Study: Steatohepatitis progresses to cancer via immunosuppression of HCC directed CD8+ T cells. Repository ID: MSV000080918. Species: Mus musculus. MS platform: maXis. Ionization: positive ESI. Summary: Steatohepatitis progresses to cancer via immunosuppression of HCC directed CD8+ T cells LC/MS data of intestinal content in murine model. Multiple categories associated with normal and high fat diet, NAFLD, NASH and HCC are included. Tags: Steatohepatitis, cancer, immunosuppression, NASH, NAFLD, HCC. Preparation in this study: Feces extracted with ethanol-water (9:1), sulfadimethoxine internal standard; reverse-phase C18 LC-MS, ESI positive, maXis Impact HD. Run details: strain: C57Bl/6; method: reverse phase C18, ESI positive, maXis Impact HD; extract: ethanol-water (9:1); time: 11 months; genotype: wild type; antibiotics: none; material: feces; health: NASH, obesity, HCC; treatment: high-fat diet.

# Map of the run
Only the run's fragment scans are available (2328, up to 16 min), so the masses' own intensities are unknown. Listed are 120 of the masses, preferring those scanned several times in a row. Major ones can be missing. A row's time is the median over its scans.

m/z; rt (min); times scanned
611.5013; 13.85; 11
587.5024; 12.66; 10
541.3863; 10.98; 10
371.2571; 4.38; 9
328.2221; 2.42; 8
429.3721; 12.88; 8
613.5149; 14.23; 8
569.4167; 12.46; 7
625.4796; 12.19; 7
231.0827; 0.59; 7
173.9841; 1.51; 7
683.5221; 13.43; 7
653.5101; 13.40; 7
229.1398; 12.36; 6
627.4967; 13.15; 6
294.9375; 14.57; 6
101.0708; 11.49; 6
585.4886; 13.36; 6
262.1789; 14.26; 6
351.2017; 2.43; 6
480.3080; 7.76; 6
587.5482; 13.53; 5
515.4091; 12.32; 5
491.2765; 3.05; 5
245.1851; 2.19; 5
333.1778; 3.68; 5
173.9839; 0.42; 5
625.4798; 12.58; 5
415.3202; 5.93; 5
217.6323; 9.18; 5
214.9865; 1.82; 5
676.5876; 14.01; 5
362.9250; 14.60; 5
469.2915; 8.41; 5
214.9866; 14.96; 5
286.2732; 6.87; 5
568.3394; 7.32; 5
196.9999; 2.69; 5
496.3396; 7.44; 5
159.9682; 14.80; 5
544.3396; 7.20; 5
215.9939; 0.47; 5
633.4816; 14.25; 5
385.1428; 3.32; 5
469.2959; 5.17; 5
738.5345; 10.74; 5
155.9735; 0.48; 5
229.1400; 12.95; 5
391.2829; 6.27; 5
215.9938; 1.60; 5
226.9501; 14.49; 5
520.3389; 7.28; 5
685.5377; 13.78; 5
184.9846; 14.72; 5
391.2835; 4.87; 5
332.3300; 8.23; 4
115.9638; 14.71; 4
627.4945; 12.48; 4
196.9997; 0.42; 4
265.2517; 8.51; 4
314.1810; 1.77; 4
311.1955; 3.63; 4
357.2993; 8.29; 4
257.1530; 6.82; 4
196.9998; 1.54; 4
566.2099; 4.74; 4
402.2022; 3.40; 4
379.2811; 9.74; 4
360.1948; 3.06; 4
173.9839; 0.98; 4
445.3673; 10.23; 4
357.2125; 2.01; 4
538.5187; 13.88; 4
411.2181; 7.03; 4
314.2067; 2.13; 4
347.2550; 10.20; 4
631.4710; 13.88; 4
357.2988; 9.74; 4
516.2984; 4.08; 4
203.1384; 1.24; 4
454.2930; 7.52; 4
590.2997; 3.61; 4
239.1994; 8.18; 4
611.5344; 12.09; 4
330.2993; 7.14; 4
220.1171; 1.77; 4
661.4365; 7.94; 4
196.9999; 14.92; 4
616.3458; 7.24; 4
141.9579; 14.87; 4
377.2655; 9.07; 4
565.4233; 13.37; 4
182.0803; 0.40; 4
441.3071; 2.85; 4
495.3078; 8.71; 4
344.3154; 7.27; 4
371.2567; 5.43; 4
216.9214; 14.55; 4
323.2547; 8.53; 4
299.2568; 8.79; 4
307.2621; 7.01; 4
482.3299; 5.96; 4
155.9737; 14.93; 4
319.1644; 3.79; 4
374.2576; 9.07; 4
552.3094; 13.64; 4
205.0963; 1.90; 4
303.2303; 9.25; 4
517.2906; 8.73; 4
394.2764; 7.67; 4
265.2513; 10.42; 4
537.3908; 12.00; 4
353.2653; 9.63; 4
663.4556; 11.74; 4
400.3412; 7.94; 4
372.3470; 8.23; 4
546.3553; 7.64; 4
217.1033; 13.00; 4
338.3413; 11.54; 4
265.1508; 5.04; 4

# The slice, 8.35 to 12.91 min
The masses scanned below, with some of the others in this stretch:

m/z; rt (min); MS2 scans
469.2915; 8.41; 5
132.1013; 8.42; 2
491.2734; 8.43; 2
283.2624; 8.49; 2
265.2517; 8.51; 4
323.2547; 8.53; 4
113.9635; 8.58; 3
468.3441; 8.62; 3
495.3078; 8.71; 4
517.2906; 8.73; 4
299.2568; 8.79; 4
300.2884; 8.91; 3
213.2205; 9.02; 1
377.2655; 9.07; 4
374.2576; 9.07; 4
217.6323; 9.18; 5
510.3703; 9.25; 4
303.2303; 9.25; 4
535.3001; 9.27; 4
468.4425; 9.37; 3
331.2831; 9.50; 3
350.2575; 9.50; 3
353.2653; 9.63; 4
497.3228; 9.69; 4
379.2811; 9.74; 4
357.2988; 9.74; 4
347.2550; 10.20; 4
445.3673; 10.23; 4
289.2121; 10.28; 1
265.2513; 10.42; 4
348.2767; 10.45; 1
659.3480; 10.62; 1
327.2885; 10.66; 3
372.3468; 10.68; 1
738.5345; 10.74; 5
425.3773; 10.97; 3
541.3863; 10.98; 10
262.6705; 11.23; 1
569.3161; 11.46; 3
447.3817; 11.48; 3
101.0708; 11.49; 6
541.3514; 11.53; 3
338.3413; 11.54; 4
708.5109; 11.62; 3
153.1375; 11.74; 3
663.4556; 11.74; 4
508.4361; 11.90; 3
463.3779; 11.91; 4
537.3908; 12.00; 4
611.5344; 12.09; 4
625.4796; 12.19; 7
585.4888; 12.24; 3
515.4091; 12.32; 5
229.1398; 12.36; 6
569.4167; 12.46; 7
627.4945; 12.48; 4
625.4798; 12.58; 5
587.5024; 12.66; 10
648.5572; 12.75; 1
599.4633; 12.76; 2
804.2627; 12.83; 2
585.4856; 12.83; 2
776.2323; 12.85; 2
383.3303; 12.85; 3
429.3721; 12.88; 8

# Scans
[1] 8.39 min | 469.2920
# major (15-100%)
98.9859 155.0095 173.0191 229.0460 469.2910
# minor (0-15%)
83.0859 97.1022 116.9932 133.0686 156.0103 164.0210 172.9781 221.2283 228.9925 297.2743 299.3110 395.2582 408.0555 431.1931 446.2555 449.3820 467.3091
Tentatively the lipid LPG O-16:1 (C22H45O8P, [M+H]+). A better scan would help confirm this. (p = 0.54)

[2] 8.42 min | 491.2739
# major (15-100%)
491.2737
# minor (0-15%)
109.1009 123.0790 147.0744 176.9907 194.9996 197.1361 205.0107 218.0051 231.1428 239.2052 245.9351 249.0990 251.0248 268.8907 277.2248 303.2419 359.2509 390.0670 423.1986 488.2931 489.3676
Elutes with scan 1, and together they fit one molecule, C22H45O8P, as [M+H]+ there and [M+Na]+ here. So this ion is probably C22H45NaO8P+.

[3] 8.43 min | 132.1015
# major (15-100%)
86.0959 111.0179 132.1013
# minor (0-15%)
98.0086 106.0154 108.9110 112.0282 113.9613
Mass differences fit CH2O2 to 86.0959. [M+H]+ of C6H13NO2; a weak lead is Leucine, CC(C)CC(N)C(=O)O or something close to it. (p = 0.60) Class: Carboxylic acids and derivatives. A better scan would help confirm this.

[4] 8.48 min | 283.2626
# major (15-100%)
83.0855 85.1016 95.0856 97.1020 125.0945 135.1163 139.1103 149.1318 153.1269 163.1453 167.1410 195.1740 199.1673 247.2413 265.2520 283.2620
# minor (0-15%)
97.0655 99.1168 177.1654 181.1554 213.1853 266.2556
Mass differences fit H2O to 265.2520, 2 H2O to 247.2413. Likely the lipid FA 18:1 (C18H34O2, [M+H]+). (p = 0.81)

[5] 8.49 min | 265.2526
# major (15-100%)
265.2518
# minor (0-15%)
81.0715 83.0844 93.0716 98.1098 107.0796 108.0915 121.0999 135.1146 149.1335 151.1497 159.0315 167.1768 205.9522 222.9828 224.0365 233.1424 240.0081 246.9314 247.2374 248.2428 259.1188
Elutes with scan 4, and together they fit one molecule, C18H34O2, as [M+H]+ there and [M+H-H2O]+ here. The ion is then C18H33O+.

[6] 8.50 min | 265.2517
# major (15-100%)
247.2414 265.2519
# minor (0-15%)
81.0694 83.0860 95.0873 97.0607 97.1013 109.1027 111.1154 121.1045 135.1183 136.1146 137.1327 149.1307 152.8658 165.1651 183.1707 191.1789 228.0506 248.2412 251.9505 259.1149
Elutes with scan 4, and the two masses fit one molecule, C18H34O2, as [M+H]+ there and [M+H-H2O]+ here. Mass differences fit H2O to 247.2414. Tentatively the lipid FA 18:1 (C18H34O2, [M+H-H2O]+). (p = 0.56)

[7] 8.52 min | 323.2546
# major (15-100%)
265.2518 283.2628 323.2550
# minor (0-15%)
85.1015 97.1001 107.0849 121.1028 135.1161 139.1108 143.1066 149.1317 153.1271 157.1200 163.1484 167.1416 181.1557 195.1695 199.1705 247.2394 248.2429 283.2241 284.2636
Ion formula probably C18H36NaO3+. (p = 0.85)

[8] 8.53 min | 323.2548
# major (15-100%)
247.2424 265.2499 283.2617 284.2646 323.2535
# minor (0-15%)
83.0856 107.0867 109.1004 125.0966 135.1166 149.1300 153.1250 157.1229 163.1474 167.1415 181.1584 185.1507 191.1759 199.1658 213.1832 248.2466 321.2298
Ion formula probably C18H36NaO3+. (p = 0.85)

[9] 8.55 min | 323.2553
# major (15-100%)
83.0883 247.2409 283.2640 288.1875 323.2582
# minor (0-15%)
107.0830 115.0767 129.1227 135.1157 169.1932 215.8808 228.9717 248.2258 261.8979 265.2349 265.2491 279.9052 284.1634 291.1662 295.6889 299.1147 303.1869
Ion formula probably C20H35O3+. A better scan would help confirm this.

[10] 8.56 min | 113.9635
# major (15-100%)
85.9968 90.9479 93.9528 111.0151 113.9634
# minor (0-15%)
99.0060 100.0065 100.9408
Probably not a sample metabolite as such: iron adduct ion, FeC2H4NO+. A better scan would help confirm this. (p = 0.84)

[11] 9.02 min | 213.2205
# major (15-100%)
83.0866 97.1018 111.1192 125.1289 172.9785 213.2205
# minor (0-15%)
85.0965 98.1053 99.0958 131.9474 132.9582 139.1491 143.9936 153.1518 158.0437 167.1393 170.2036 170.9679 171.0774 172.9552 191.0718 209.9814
C14H29O+; most likely C14H28O as [M+H]+. No structure assigned.

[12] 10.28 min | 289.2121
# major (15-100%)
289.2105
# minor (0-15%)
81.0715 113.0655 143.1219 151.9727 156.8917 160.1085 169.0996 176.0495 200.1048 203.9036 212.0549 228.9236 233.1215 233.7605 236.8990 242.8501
Ion formula C17H30NaO2+; adduct and structure open. Another ion of the same compound would help confirm this.

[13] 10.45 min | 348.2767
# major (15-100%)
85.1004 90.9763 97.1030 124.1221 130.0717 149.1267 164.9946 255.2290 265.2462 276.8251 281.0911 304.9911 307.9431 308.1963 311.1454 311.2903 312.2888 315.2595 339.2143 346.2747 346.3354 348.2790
Small ions: 85.1004 C6H13+. No confident formula. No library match.

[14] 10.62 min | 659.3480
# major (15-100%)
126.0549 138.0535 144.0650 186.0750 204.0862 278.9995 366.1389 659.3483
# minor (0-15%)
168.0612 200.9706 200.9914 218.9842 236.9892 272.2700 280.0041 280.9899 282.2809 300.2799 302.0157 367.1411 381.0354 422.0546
Small ions: 144.0650 C6H10NO3+, 126.0549 C6H8NO2+. No confident formula. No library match.

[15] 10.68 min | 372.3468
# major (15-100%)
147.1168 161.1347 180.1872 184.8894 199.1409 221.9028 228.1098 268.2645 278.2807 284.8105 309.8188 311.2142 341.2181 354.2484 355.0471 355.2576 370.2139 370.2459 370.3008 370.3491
Ion formula probably C22H46NO3+. Some main peaks are unassigned, so the spectrum may be mixed.

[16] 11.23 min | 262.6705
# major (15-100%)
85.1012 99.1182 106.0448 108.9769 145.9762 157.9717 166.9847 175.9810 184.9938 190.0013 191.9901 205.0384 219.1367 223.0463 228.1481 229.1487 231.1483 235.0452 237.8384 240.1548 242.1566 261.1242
No confident formula. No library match.

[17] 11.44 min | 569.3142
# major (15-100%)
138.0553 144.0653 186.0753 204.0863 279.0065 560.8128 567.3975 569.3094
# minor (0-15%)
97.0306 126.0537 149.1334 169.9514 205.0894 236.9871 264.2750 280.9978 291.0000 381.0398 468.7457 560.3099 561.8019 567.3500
Small ions: 144.0653 C6H10NO3+, 138.0553 C7H8NO2+. No confident formula. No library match.

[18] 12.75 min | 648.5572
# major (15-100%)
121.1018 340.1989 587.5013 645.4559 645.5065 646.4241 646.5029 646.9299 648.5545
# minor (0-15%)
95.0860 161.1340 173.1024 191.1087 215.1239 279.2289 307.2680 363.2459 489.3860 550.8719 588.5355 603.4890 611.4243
Small ions: 121.1018 C9H13+, 95.0860 C7H11+. No confident formula. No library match.

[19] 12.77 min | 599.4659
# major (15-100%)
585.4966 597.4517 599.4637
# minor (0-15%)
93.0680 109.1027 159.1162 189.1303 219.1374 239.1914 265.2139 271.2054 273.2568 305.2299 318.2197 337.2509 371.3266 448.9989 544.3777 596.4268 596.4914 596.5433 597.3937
Small ions: 159.1162 C12H15+. Tentative formulas, best first: C38H63O5+, score 0.29. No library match.

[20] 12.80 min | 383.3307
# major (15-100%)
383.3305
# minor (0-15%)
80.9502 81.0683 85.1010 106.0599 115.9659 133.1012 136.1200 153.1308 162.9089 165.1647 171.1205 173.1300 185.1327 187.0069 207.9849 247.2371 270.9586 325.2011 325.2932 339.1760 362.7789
Ion formula probably C27H43O+.

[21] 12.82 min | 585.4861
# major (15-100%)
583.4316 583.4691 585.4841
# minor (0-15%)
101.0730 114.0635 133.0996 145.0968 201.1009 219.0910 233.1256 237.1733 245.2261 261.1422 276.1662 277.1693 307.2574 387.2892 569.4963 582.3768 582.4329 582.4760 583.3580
Ion formula probably C38H65O4+. A better scan would help confirm this.

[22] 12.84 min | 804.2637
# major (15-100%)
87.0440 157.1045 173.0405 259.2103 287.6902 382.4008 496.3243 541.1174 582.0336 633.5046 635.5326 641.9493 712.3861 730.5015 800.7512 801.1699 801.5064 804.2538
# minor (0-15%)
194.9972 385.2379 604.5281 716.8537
Small ions: 87.0440 C4H7O2+. No confident formula. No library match.

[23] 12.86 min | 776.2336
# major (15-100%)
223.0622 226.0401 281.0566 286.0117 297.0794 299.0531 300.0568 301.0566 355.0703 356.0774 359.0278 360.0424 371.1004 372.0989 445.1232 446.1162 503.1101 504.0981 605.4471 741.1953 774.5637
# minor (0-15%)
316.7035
Likely siloxane background ion. A better scan would help confirm this. (p = 0.93)

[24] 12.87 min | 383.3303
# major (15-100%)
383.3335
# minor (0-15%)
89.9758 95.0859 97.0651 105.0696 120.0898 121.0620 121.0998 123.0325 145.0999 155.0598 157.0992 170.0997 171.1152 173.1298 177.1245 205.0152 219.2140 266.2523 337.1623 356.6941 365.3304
Small ions: 105.0696 C8H9+, 97.0651 C6H9O+, 95.0859 C7H11+. No confident formula. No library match.

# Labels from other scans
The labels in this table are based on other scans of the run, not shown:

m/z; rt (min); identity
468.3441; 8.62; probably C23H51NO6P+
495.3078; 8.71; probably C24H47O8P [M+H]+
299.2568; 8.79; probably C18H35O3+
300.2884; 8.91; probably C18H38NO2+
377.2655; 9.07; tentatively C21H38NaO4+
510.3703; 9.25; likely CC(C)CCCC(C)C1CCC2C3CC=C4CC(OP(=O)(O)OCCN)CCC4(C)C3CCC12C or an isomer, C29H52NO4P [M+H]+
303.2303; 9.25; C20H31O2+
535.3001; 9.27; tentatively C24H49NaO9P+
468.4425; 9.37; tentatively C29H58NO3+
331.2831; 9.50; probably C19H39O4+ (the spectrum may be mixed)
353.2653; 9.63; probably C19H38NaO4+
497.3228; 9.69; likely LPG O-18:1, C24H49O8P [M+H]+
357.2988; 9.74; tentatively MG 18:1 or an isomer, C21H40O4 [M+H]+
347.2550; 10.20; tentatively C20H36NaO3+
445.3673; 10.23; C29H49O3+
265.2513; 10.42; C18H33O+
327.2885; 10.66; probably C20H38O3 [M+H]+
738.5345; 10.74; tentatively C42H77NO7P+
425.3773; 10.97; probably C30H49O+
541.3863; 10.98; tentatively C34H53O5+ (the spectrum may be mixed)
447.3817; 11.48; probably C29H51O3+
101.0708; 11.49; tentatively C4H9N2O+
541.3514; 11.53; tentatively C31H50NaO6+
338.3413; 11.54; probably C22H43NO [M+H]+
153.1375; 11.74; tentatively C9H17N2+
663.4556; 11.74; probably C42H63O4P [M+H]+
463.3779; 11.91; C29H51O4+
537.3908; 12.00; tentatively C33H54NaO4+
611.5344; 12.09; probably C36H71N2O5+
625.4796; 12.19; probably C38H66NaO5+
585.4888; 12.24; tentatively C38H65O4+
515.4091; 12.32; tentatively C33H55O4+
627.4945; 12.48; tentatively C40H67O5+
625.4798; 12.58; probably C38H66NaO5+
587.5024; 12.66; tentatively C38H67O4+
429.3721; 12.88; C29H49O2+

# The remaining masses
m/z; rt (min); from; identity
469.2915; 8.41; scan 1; tentatively LPG O-16:1, C22H45O8P [M+H]+
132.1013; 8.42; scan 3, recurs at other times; tentatively Leucine or an isomer, C6H13NO2 [M+H]+ (perhaps background, or a peak's tail)
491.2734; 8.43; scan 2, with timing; probably [M+Na]+ of the molecule that gives 469.2915 (tentatively LPG O-16:1)
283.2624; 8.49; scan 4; likely FA 18:1, C18H34O2 [M+H]+
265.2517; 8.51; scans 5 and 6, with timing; probably [M+H-H2O]+ of the molecule that gives 283.2624 (likely FA 18:1)
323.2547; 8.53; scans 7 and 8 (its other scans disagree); tentatively C18H36NaO3+
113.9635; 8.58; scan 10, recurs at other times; probably an iron adduct ion (perhaps background, or a peak's tail)
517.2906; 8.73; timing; probably [M+Na]+ of the molecule that gives 495.3078 (C24H47O8P)
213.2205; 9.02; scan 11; probably C14H28O [M+H]+
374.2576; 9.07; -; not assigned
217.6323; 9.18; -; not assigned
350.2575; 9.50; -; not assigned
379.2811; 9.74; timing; probably [M+Na]+ of the molecule that gives 357.2988 (tentatively MG 18:1 or an isomer)
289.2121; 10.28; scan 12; probably C17H30NaO2+
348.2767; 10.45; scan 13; not assigned
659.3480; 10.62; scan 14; not assigned
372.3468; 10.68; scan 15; tentatively C22H46NO3+ (the spectrum may be mixed)
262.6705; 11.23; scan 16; not assigned
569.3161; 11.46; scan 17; not assigned
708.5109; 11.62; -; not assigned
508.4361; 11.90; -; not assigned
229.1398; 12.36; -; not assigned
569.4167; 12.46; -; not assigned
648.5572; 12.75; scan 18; not assigned
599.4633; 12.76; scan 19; not assigned
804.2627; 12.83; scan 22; not assigned
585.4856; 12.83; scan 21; tentatively C38H65O4+
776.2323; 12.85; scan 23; probably a siloxane background ion
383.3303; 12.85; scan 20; tentatively C27H43O+

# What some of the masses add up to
- At 8.41 min, 2 masses probably come from one molecule, tentatively LPG O-16:1 (C22H45O8P): 469.2915 [M+H]+ and 491.2734 [M+Na]+.
- At 8.49 min, 2 masses probably come from one molecule, likely FA 18:1 (C18H34O2): 283.2624 [M+H]+ and 265.2517 [M+H-H2O]+.
- At 8.71 min, 2 masses probably come from one molecule, C24H47O8P: 495.3078 [M+H]+ and 517.2906 [M+Na]+.
- At 9.74 min, 2 masses probably come from one molecule, tentatively MG 18:1 or an isomer (C21H40O4): 357.2988 [M+H]+ and 379.2811 [M+Na]+.